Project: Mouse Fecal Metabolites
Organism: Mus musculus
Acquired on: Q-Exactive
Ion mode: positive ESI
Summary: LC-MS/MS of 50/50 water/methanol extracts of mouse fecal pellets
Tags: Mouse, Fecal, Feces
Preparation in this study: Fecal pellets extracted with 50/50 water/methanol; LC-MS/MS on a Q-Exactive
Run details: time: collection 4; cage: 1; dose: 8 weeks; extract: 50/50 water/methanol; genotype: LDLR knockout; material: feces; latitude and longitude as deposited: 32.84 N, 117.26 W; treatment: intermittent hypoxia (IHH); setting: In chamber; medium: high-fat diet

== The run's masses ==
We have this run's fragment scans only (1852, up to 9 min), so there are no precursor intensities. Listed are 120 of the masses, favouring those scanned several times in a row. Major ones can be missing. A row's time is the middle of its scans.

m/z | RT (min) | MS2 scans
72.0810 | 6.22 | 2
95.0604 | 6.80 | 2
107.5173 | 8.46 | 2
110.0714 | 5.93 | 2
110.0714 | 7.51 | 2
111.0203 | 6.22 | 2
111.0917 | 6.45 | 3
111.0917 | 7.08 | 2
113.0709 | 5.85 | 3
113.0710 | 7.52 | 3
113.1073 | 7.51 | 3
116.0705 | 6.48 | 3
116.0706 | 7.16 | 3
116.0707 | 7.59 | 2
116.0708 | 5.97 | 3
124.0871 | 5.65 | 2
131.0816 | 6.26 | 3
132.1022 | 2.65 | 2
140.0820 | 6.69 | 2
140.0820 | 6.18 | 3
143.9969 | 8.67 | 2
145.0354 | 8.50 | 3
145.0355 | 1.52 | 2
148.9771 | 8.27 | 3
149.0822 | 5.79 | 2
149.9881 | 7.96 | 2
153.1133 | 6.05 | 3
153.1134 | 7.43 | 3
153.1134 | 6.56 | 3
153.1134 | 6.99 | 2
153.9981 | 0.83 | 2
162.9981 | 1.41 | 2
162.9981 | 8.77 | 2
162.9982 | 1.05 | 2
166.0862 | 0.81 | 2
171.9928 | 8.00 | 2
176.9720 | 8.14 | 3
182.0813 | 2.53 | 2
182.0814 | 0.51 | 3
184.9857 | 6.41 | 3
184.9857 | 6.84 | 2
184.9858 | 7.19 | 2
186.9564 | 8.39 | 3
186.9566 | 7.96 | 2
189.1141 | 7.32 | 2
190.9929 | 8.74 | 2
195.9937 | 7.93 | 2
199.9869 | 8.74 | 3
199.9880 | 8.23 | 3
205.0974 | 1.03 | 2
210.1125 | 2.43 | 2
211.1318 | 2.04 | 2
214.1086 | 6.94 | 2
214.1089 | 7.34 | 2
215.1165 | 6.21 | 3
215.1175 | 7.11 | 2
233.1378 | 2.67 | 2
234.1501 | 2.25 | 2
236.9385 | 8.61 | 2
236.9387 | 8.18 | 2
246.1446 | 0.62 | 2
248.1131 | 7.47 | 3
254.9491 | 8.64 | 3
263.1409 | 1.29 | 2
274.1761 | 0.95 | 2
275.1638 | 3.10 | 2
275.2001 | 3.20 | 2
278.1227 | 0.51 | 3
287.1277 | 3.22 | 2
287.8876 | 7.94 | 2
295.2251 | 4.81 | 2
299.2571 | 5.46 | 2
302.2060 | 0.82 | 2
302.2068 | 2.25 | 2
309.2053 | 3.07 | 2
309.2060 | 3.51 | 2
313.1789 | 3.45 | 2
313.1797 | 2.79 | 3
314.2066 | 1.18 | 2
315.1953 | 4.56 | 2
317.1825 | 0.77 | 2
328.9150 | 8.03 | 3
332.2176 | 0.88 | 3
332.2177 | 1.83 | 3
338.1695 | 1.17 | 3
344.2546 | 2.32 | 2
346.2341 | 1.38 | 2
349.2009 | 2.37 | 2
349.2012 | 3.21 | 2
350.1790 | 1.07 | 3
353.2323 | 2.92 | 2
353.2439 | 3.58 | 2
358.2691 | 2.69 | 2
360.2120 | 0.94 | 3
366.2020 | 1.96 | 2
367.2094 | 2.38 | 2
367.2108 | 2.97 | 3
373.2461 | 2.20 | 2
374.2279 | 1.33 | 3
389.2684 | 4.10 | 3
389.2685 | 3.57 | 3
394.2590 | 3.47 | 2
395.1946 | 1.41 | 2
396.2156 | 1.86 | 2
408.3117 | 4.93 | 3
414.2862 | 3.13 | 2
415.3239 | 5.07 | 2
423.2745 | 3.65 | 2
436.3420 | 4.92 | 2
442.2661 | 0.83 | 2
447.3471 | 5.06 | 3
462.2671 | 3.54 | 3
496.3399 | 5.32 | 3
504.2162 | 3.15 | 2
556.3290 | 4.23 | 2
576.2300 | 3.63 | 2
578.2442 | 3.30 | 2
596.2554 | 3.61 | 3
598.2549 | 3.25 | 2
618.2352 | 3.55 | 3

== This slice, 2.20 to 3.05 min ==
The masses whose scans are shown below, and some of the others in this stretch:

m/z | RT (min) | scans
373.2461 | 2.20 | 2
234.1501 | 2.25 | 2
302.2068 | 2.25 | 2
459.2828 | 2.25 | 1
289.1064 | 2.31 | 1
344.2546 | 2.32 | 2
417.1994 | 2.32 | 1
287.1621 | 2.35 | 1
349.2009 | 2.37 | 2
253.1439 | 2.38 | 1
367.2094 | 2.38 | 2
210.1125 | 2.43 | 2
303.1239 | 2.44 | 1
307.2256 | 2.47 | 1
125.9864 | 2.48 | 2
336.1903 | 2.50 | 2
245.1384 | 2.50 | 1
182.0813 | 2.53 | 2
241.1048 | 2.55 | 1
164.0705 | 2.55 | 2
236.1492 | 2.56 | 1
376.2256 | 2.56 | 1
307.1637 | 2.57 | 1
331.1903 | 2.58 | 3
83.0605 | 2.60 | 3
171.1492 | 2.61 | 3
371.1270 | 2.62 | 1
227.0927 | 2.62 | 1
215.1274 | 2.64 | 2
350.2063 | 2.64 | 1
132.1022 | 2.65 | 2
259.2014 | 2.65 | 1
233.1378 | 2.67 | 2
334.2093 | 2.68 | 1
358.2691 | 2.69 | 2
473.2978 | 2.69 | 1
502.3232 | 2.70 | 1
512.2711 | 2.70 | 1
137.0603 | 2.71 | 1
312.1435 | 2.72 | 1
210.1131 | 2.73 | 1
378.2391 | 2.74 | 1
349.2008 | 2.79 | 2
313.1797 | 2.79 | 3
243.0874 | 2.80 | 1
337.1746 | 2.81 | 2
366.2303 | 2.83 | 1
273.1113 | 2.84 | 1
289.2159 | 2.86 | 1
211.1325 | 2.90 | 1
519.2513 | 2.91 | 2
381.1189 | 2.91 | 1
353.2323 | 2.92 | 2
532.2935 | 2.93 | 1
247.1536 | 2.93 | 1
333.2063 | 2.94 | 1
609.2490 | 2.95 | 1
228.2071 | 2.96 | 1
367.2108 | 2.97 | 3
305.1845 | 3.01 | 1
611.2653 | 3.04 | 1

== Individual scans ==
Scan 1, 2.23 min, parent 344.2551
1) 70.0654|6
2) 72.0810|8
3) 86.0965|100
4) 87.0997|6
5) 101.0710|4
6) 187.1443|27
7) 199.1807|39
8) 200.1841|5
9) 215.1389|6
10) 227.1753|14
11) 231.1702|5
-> Ion C17H34N3O4+, likely [M+H]+ of C17H33N3O4; structure open. Confidence 1.00.
Peak formulas, by exact mass:
231.1702 C11H23N2O3+ loss of C6H11NO
227.1753 C12H23N2O2+ loss of C5H11NO2
215.1389 C10H19N2O3+ loss of C7H15NO
199.1807 C11H23N2O+ loss of C6H11NO3
187.1443 C9H19N2O2+ loss of C8H15NO2
101.0710 C4H9N2O+
86.0965 C5H12N+
72.0810 C4H10N+
70.0654 C4H8N+
Chance of each structure for C17H33N3O4 [M+H]+:
Leu-Leu-Val, CC(C)CC(N)C(=O)NC(CC(C)C)C(=O)NC(C(=O)O)C(C)C 5%
Ile-Leu-Val, CCC(C)C(N)C(=O)NC(CC(C)C)C(=O)NC(C(=O)O)C(C)C 3%
Leu-Ile-Val, CCC(C)C(NC(=O)C(N)CC(C)C)C(=O)NC(C(=O)O)C(C)C 3%
other 89%

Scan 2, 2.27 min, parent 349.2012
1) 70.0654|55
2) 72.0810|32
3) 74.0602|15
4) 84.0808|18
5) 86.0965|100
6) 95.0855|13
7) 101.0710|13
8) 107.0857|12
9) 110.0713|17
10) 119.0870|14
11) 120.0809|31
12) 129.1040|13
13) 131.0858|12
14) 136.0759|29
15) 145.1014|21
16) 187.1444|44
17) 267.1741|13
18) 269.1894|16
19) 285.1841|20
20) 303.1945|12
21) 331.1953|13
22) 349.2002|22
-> Mass differences fit CH2O2 to 303.1945, CH2O2 + H2O to 285.1841. By mass alone: 145.1014 C11H13+, 131.0858 C10H11+, 120.0809 C8H10N+, 107.0857 C8H11+, 101.0710 C4H9N2O+, 95.0855 C7H11+, 86.0965 C5H12N+, 84.0808 C5H10N+, 74.0602 C3H8NO+, 72.0810 C4H10N+, 70.0654 C4H8N+.

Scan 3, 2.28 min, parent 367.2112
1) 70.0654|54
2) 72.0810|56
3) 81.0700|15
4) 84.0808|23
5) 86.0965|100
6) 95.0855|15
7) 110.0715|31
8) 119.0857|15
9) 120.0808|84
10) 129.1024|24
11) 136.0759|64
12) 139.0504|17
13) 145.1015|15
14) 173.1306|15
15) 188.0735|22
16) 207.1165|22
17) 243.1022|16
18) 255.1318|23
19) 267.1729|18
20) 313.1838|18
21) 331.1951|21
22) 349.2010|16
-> Mass differences fit H2O to 349.2010. By mass alone: 145.1015 C11H13+, 120.0808 C8H10N+, 119.0857 C9H11+, 95.0855 C7H11+, 86.0965 C5H12N+, 84.0808 C5H10N+, 81.0700 C6H9+, 72.0810 C4H10N+, 70.0654 C4H8N+.

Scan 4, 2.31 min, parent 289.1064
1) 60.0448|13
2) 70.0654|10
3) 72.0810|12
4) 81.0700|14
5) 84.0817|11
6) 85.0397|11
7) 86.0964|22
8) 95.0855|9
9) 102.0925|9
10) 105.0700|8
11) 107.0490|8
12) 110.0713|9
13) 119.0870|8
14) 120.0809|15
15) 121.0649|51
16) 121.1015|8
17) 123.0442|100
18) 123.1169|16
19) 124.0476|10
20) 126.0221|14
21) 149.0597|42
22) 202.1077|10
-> By mass alone: 123.1169 C9H15+, 121.1015 C9H13+, 120.0809 C8H10N+, 105.0700 C8H9+, 102.0925 C5H12NO+, 95.0855 C7H11+, 86.0964 C5H12N+, 85.0397 C3H5N2O+, 84.0817 C5H10N+, 81.0700 C6H9+, 72.0810 C4H10N+, 70.0654 C4H8N+, 60.0448 C2H6NO+.

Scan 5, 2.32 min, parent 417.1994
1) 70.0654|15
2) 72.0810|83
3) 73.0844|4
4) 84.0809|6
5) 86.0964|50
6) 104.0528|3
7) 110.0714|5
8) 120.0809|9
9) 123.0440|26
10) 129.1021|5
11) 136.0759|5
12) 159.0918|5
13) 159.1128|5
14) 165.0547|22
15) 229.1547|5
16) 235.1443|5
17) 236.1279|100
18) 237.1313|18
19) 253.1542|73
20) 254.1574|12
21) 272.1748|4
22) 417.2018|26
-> Ion C22H29N2O6+, likely [M+H]+ of C22H28N2O6; structure open. Confidence 0.92. Class: Phenols.
Peak formulas, by exact mass:
417.2018 C22H29N2O6+ (precursor)
253.1542 C13H21N2O3+ loss of C9H8O3
236.1279 C13H18NO3+ loss of C9H11NO3
235.1443 C13H19N2O2+ loss of C9H10O4
229.1547 C11H21N2O3+ loss of C11H8O3
165.0547 C9H9O3+
159.1128 C7H15N2O2+
159.0918 C10H11N2+
136.0759 C8H10NO+
129.1021 C6H13N2O+
123.0440 C7H7O2+
120.0809 C8H10N+
86.0964 C5H12N+
84.0809 C5H10N+
72.0810 C4H10N+
70.0654 C4H8N+
Chance of each structure for C22H28N2O6 [M+H]+:
O=C(CCc1ccc(O)c(O)c1)NCCCCNC(=O)CCc1ccc(O)c(O)c1 (in silico) 21%
O=C(CCc1ccc(O)cc1O)NCCCCNC(=O)CCc1ccc(O)cc1O 4%
other 75%

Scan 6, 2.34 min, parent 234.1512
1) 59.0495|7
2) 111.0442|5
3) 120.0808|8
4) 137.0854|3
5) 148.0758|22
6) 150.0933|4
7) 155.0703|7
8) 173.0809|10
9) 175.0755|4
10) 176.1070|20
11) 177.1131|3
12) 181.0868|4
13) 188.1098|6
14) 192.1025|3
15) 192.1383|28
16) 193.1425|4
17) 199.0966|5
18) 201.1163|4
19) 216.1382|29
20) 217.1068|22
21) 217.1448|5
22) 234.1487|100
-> Mass differences fit C2H6O to 188.1098. By mass alone: 59.0495 C3H7O+.

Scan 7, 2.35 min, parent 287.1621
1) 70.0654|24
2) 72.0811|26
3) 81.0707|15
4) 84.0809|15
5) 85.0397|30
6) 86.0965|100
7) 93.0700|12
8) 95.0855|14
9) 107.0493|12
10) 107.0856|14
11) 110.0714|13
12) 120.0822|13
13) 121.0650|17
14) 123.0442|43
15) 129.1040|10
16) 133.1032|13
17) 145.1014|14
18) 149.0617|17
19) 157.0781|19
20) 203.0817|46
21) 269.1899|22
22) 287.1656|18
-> Best ion formula, uncertain: C13H23N2O5+. This scan alone may not settle the call. Confidence 0.74.
Peak formulas, by exact mass:
203.0817 C11H11N2O2+
145.1014 C11H13+
123.0442 C7H7O2+ loss of C6H16N2O3
121.0650 C8H9O+ loss of C5H14N2O4
107.0856 C8H11+ loss of C5H12N2O5
107.0493 C7H7O+ loss of C6H16N2O4
95.0855 C7H11+ loss of C6H12N2O5
93.0700 C7H9+ loss of C6H14N2O5
86.0965 C5H12N+
85.0397 C3H5N2O+
84.0809 C5H10N+
81.0707 C6H9+
72.0811 C4H10N+
70.0654 C4H8N+

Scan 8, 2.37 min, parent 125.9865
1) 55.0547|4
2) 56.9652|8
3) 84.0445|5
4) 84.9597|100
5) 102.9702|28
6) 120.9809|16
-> Likely calcium adduct ion: CaC3H4NO2+. Confidence 0.65.

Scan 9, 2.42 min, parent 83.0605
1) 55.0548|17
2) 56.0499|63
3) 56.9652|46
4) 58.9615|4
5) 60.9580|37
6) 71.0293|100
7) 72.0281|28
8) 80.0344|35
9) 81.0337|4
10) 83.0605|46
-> Composition C4H7N2+; not identified further. This scan alone may not settle the call. Some main peaks are unassigned, so the spectrum may be mixed.

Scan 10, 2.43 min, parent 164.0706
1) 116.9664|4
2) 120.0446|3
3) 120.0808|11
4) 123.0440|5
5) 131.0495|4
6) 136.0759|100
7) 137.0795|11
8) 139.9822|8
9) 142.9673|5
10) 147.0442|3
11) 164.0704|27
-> [M+H-H2O]+ of C9H11NO3; a weak lead is Tyrosine, NC(Cc1ccc(O)cc1)C(=O)O or something close to it. Confidence 0.57.
Peak formulas, by exact mass:
164.0704 C9H10NO2+ (precursor)
136.0759 C8H10NO+ loss of CO
123.0440 C7H7O2+ loss of C2H3N
120.0808 C8H10N+ loss of CO2
Chance of each structure for C9H11NO3 [M+H-H2O]+:
Tyrosine, NC(Cc1ccc(O)cc1)C(=O)O 7%
3-Hydroxyphenylalanine, NC(Cc1cccc(O)c1)C(=O)O 3%
other 90%

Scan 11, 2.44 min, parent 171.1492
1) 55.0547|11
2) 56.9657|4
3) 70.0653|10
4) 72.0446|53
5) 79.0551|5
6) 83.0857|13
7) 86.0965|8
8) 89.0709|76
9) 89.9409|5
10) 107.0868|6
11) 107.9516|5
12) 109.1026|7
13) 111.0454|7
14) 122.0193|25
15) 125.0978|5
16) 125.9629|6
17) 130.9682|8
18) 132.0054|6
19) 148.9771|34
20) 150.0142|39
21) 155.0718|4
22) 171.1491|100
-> [M+H]+ of C9H18N2O; best candidate, uncertain: 3-Cyclohexyl-1,1-dimethylurea, CN(C)C(=O)NC1CCCCC1. Confidence 0.61.
Peak formulas, by exact mass:
171.1491 C9H19N2O+ (precursor)
89.0709 C3H9N2O+ loss of C6H10
86.0965 C5H12N+ loss of C4H7NO
83.0857 C6H11+ loss of C3H8N2O
79.0551 C6H7+
72.0446 C3H6NO+ loss of C6H13N
70.0653 C4H8N+ loss of C5H11NO
55.0547 C4H7+ loss of C5H12N2O
Chance of each structure for C9H18N2O [M+H]+:
3-Cyclohexyl-1,1-dimethylurea, CN(C)C(=O)NC1CCCCC1 61%
other 39%

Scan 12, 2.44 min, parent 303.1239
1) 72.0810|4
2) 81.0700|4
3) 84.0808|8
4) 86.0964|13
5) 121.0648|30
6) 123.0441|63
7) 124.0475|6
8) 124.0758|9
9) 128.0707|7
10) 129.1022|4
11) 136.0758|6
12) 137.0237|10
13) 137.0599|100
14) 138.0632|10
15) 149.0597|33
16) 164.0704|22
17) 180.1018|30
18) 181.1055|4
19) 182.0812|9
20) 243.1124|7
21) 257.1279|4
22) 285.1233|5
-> By mass alone: 86.0964 C5H12N+, 84.0808 C5H10N+.

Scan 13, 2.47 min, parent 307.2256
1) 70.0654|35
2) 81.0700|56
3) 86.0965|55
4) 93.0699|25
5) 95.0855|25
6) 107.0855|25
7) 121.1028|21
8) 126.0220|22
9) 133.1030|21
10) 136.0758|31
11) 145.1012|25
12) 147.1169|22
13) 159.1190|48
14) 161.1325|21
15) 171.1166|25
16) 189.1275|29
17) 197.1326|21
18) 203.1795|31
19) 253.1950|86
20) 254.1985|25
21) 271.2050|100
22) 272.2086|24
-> Mass differences fit 2 H2O to 271.2050, 3 H2O to 253.1950. By mass alone: 161.1325 C12H17+, 147.1169 C11H15+, 145.1012 C11H13+, 107.0855 C8H11+, 95.0855 C7H11+, 93.0699 C7H9+, 86.0965 C5H12N+, 81.0700 C6H9+, 70.0654 C4H8N+.

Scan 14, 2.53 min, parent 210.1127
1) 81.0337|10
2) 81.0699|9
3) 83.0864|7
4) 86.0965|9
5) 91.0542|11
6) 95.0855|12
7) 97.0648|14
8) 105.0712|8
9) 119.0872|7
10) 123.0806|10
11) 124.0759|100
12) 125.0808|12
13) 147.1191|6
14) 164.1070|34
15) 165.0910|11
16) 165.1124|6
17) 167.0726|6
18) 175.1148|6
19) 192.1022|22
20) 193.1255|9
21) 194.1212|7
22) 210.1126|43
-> Ion C11H16NO3+, likely [M+H]+ of C11H15NO3; structure open. Confidence 0.81.
Peak formulas, by exact mass:
210.1126 C11H16NO3+ (precursor)
192.1022 C11H14NO2+ loss of H2O
165.0910 C10H13O2+ loss of CH3NO
164.1070 C10H14NO+ loss of CH2O2
124.0759 C7H10NO+ loss of C4H6O2
123.0806 C8H11O+ loss of C3H5NO2
97.0648 C6H9O+ loss of C5H7NO2
95.0855 C7H11+ loss of C4H5NO3
91.0542 C7H7+ loss of C4H9NO3
86.0965 C5H12N+ loss of C6H4O3
83.0864 C6H11+ loss of C5H5NO3
81.0699 C6H9+ loss of C5H7NO3
81.0337 C5H5O+ loss of C6H11NO2

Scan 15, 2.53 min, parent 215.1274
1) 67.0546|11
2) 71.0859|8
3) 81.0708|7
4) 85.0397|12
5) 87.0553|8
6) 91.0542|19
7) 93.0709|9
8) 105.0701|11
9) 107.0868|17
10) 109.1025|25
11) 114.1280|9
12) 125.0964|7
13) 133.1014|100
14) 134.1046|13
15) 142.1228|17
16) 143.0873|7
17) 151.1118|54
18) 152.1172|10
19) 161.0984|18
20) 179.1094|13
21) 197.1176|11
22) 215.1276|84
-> Tentatively the lipid FA 11:2;O2 (C11H18O4, [M+H]+). Confidence 0.62.
Peak formulas, by exact mass:
215.1276 C11H19O4+ (precursor)
197.1176 C11H17O3+ loss of H2O
151.1118 C10H15O+ loss of CH2O2 + H2O
133.1014 C10H13+
125.0964 C8H13O+ loss of C3H6O3
105.0701 C8H9+
93.0709 C7H9+ loss of C4H10O4
91.0542 C7H7+
81.0708 C6H9+ loss of C5H10O4
71.0859 C5H11+ loss of C6H8O4
67.0546 C5H7+ loss of C6H12O4

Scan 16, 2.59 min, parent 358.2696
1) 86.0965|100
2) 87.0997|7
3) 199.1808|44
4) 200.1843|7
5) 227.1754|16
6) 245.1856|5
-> Ion C18H36N3O4+, likely [M+H]+ of C18H35N3O4; structure open. Confidence 0.99.
Peak formulas, by exact mass:
245.1856 C12H25N2O3+ loss of C6H11NO
227.1754 C12H23N2O2+ loss of C6H13NO2
199.1808 C11H23N2O+ loss of C7H13NO3
86.0965 C5H12N+
Chance of each structure for C18H35N3O4 [M+H]+:
Leu-leu-leu, CC(C)CC(N)C(=O)NC(CC(C)C)C(=O)NC(CC(C)C)C(=O)O 15%
Ile-Ile-Ile, CCC(C)C(N)C(=O)NC(C(=O)NC(C(=O)O)C(C)CC)C(C)CC 4%
other 81%

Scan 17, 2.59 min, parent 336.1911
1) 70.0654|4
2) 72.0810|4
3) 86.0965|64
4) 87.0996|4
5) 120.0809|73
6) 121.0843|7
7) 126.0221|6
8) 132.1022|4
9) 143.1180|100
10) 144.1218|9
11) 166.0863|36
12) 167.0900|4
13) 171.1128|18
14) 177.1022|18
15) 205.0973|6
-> [M+H]+ of C17H25N3O4; a weak lead is Gly-Leu-Phe, CC(C)CC(NC(=O)CN)C(=O)NC(Cc1ccccc1)C(=O)O or something close to it. Confidence 0.52.
Peak formulas, by exact mass:
205.0973 C11H13N2O2+ loss of C6H13NO2
177.1022 C10H13N2O+ loss of C7H13NO3
171.1128 C8H15N2O2+ loss of C9H11NO2
166.0863 C9H12NO2+ loss of C8H14N2O2
143.1180 C7H15N2O+ loss of C10H11NO3
132.1022 C6H14NO2+
120.0809 C8H10N+
86.0965 C5H12N+
72.0810 C4H10N+
70.0654 C4H8N+
Chance of each structure for C17H25N3O4 [M+H]+:
Gly-Leu-Phe, CC(C)CC(NC(=O)CN)C(=O)NC(Cc1ccccc1)C(=O)O 29%
Gly-Phe-Leu, CC(C)CC(NC(=O)C(Cc1ccccc1)NC(=O)CN)C(=O)O 5%
Gly-Phe-Ile, CCC(C)C(NC(=O)C(Cc1ccccc1)NC(=O)CN)C(=O)O 5%
Gly-Ile-Phe, CCC(C)C(NC(=O)CN)C(=O)NC(Cc1ccccc1)C(=O)O 5%
other 56%

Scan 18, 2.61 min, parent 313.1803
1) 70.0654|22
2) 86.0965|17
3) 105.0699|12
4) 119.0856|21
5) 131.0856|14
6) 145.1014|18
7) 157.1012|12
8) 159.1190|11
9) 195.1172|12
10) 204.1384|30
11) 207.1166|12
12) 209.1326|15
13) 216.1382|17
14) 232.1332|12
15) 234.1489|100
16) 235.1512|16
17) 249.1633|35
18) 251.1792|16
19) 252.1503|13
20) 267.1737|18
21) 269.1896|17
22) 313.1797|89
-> Mass differences fit CO2 to 269.1896, CH2O2 to 267.1737, CH2O2 + H2O to 249.1633. By mass alone: 157.1012 C12H13+, 145.1014 C11H13+, 131.0856 C10H11+, 119.0856 C9H11+, 105.0699 C8H9+, 86.0965 C5H12N+, 70.0654 C4H8N+.

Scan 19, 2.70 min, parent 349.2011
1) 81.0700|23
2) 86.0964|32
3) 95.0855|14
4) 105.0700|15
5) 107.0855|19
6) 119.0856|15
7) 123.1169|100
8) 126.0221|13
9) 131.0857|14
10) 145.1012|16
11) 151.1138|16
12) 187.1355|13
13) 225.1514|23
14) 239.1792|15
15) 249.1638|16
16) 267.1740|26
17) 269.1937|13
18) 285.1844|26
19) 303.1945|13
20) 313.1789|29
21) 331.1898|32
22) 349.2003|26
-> Mass differences fit H2O to 331.1898, 2 H2O to 313.1789, CH2O2 to 303.1945, CH2O2 + H2O to 285.1844. By mass alone: 145.1012 C11H13+, 131.0857 C10H11+, 123.1169 C9H15+, 119.0856 C9H11+, 107.0855 C8H11+, 105.0700 C8H9+, 95.0855 C7H11+, 86.0964 C5H12N+, 81.0700 C6H9+. Formula candidates: C21H25N4O+ 0.39.

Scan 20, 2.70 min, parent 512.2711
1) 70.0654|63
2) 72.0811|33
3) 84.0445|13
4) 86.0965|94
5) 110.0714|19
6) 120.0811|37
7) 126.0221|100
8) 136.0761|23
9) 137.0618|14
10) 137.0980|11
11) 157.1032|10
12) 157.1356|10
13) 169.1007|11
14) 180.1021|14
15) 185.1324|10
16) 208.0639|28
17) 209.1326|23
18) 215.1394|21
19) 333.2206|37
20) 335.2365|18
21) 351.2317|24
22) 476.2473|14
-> Best ion formula, uncertain: C26H42NO7S+. This scan alone may not settle the call. Confidence 0.69.
Peak formulas, by exact mass:
476.2473 C26H38NO5S+ loss of 2 H2O
351.2317 C24H31O2+
335.2365 C24H31O+
333.2206 C24H29O+
209.1326 C16H17+
208.0639 C7H14NO4S+
185.1324 C14H17+
180.1021 C10H14NO2+
169.1007 C13H13+
136.0761 C8H10NO+
126.0221 C2H8NO3S+
120.0811 C8H10N+
86.0965 C5H12N+
84.0445 C4H6NO+
72.0811 C4H10N+
70.0654 C4H8N+

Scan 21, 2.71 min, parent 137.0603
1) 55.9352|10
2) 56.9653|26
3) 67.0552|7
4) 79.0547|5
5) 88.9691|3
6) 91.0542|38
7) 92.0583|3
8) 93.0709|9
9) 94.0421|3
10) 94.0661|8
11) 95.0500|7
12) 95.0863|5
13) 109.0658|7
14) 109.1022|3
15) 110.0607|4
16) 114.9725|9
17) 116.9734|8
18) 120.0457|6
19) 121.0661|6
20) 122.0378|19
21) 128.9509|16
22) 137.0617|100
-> Mass differences fit CO to 109.0658, C2H2O to 95.0500, CO2 to 93.0709, CH2O2 to 91.0542. By mass alone: 109.0658 C7H9O+, 95.0500 C6H7O+, 93.0709 C7H9+, 91.0542 C7H7+, 79.0547 C6H7+, 67.0552 C5H7+.

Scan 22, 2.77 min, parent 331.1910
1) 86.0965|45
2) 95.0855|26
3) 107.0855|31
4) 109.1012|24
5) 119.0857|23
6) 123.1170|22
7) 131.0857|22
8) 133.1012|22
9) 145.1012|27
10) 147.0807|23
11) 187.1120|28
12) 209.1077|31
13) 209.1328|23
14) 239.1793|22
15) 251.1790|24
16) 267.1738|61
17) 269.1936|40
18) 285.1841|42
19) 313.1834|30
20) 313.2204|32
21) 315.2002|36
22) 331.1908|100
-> Mass differences fit CH2O2 + H2O to 267.1738. By mass alone: 145.1012 C11H13+, 133.1012 C10H13+, 131.0857 C10H11+, 123.1170 C9H15+, 119.0857 C9H11+, 109.1012 C8H13+, 107.0855 C8H11+, 95.0855 C7H11+, 86.0965 C5H12N+.

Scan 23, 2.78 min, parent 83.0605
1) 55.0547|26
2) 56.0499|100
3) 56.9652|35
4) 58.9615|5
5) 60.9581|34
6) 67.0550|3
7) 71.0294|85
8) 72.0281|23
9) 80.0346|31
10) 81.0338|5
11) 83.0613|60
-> Composition C4H7N2+; not identified further. This scan alone may not settle the call. Some main peaks are unassigned, so the spectrum may be mixed.

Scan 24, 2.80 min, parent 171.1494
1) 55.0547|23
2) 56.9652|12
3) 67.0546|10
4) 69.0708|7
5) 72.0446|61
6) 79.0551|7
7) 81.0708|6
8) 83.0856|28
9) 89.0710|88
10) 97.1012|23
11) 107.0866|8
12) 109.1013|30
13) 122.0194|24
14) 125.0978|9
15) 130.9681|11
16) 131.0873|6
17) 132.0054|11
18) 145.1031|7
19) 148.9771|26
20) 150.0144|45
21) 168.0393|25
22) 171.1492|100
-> [M+H]+ of C9H18N2O; best candidate, uncertain: 3-Cyclohexyl-1,1-dimethylurea, CN(C)C(=O)NC1CCCCC1. Confidence 0.60.
Peak formulas, by exact mass:
171.1492 C9H19N2O+ (precursor)
109.1013 C8H13+ loss of CH6N2O
107.0866 C8H11+
97.1012 C7H13+ loss of C2H6N2O
89.0710 C3H9N2O+ loss of C6H10
83.0856 C6H11+ loss of C3H8N2O
81.0708 C6H9+ loss of C3H10N2O
79.0551 C6H7+
72.0446 C3H6NO+ loss of C6H13N
69.0708 C5H9+ loss of C4H10N2O
67.0546 C5H7+ loss of C4H12N2O
55.0547 C4H7+ loss of C5H12N2O
Chance of each structure for C9H18N2O [M+H]+:
3-Cyclohexyl-1,1-dimethylurea, CN(C)C(=O)NC1CCCCC1 60%
other 40%

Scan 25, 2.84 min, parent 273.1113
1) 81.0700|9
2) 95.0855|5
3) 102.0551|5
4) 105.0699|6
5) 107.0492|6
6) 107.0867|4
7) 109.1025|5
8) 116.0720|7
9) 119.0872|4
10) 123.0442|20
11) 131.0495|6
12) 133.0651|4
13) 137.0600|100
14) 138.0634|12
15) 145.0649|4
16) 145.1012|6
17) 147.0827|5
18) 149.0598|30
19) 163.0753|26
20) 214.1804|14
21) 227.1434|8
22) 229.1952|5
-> Composition C16H17O4+; not identified further. Confidence 1.00.
Peak formulas, by exact mass:
163.0753 C10H11O2+ loss of C6H6O2
149.0598 C9H9O2+ loss of C7H8O2
145.1012 C11H13+ loss of C5H4O4
137.0600 C8H9O2+ loss of C8H8O2
131.0495 C9H7O+ loss of C7H10O3
123.0442 C7H7O2+ loss of C9H10O2
107.0492 C7H7O+ loss of C9H10O3
105.0699 C8H9+ loss of C8H8O4
95.0855 C7H11+ loss of C9H6O4
81.0700 C6H9+ loss of C10H8O4

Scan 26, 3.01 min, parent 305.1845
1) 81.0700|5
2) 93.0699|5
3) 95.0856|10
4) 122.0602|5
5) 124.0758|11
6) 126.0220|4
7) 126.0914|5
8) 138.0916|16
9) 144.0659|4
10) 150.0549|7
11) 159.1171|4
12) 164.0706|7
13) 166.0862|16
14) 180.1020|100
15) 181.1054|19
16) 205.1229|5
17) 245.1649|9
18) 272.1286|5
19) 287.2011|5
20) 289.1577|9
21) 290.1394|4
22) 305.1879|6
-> Composition C17H25N2O3+; not identified further. Confidence 0.98.
Peak formulas, by exact mass:
305.1879 C17H25N2O3+ (precursor)
245.1649 C15H21N2O+ loss of C2H4O2
205.1229 C13H17O2+ loss of C4H8N2O
180.1020 C10H14NO2+ loss of C7H11NO
166.0862 C9H12NO2+ loss of C8H13NO
164.0706 C9H10NO2+ loss of C8H15NO
159.1171 C12H15+ loss of C5H10N2O3
150.0549 C8H8NO2+ loss of C9H17NO
144.0659 C6H10NO3+ loss of C11H15N
138.0916 C8H12NO+ loss of C9H13NO2
126.0914 C7H12NO+ loss of C10H13NO2
124.0758 C7H10NO+ loss of C10H15NO2
122.0602 C7H8NO+ loss of C10H17NO2
95.0856 C7H11+
93.0699 C7H9+
81.0700 C6H9+

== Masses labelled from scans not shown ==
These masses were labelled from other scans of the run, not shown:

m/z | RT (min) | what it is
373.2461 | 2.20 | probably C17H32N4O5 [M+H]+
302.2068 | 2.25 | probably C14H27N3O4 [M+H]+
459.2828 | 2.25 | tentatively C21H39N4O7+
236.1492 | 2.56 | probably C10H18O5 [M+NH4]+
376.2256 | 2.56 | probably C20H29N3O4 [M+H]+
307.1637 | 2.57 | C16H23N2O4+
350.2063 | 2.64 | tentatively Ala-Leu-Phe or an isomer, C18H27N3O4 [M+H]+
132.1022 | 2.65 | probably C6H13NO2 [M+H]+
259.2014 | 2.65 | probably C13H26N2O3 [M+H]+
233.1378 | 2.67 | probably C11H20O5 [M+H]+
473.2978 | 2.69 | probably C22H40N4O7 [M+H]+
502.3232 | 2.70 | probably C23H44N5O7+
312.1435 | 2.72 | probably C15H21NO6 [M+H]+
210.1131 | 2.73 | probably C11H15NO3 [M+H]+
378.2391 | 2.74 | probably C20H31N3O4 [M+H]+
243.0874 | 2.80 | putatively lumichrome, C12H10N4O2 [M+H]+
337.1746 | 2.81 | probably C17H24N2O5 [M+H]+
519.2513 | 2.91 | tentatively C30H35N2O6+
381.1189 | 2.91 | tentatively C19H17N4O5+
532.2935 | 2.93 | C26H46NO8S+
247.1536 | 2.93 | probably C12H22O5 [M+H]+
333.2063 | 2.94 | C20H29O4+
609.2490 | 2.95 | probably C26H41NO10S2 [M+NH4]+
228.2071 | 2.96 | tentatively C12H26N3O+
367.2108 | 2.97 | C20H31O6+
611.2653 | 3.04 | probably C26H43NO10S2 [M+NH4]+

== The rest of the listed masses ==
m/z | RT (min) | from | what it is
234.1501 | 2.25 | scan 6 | unknown
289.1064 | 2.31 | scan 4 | unknown
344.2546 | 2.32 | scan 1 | probably C17H33N3O4 [M+H]+
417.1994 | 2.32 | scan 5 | probably C22H28N2O6 [M+H]+
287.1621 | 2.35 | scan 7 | tentatively C13H23N2O5+
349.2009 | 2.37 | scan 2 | unknown
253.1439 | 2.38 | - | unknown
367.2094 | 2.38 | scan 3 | unknown
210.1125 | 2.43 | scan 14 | probably C11H15NO3 [M+H]+
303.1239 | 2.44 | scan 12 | unknown
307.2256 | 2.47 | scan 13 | unknown
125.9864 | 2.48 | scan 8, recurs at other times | probably a calcium adduct ion (perhaps background, or a peak's tail)
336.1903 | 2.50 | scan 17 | tentatively Gly-Leu-Phe or an isomer, C17H25N3O4 [M+H]+
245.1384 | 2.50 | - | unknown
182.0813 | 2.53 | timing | probably [M+H]+ of the molecule that gives 164.0705 (tentatively Tyrosine or an isomer)
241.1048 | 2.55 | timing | probably [M+Na]+ of the molecule that gives 236.1492 (C10H18O5)
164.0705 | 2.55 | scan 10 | tentatively Tyrosine or an isomer, C9H11NO3 [M+H-H2O]+
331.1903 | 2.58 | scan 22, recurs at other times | unknown (perhaps background, or a peak's tail)
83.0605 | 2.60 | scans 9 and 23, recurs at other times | probably C4H7N2+ (the spectrum may be mixed) (perhaps background, or a peak's tail)
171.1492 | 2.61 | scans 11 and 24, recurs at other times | tentatively 3-Cyclohexyl-1,1-dimethylurea, C9H18N2O [M+H]+ (perhaps background, or a peak's tail)
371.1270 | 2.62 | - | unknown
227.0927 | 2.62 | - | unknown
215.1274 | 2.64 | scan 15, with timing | tentatively FA 11:2;O2, C11H18O4 [M+H]+, though it may just be [M+H-H2O]+ of the molecule that gives 233.1378 (C11H20O5)
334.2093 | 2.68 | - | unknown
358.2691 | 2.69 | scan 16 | probably C18H35N3O4 [M+H]+
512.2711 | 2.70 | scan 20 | tentatively C26H42NO7S+
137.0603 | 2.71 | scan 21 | unknown
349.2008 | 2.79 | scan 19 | unknown
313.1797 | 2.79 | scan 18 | unknown
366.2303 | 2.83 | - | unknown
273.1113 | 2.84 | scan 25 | C16H17O4+
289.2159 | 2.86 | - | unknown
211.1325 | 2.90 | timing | probably [M+H-2H2O]+ of the molecule that gives 247.1536 (C12H22O5)
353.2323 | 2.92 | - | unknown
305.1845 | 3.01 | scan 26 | C17H25N2O3+

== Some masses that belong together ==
- At 2.55 min, 2 masses probably come from one molecule, tentatively Tyrosine or an isomer (C9H11NO3): 164.0705 [M+H-H2O]+ and 182.0813 [M+H]+.
- At 2.56 min, 2 masses probably come from one molecule, C10H18O5: 236.1492 [M+NH4]+ and 241.1048 [M+Na]+.
- At 2.93 min, 2 masses probably come from one molecule, C12H22O5: 247.1536 [M+H]+ and 211.1325 [M+H-2H2O]+.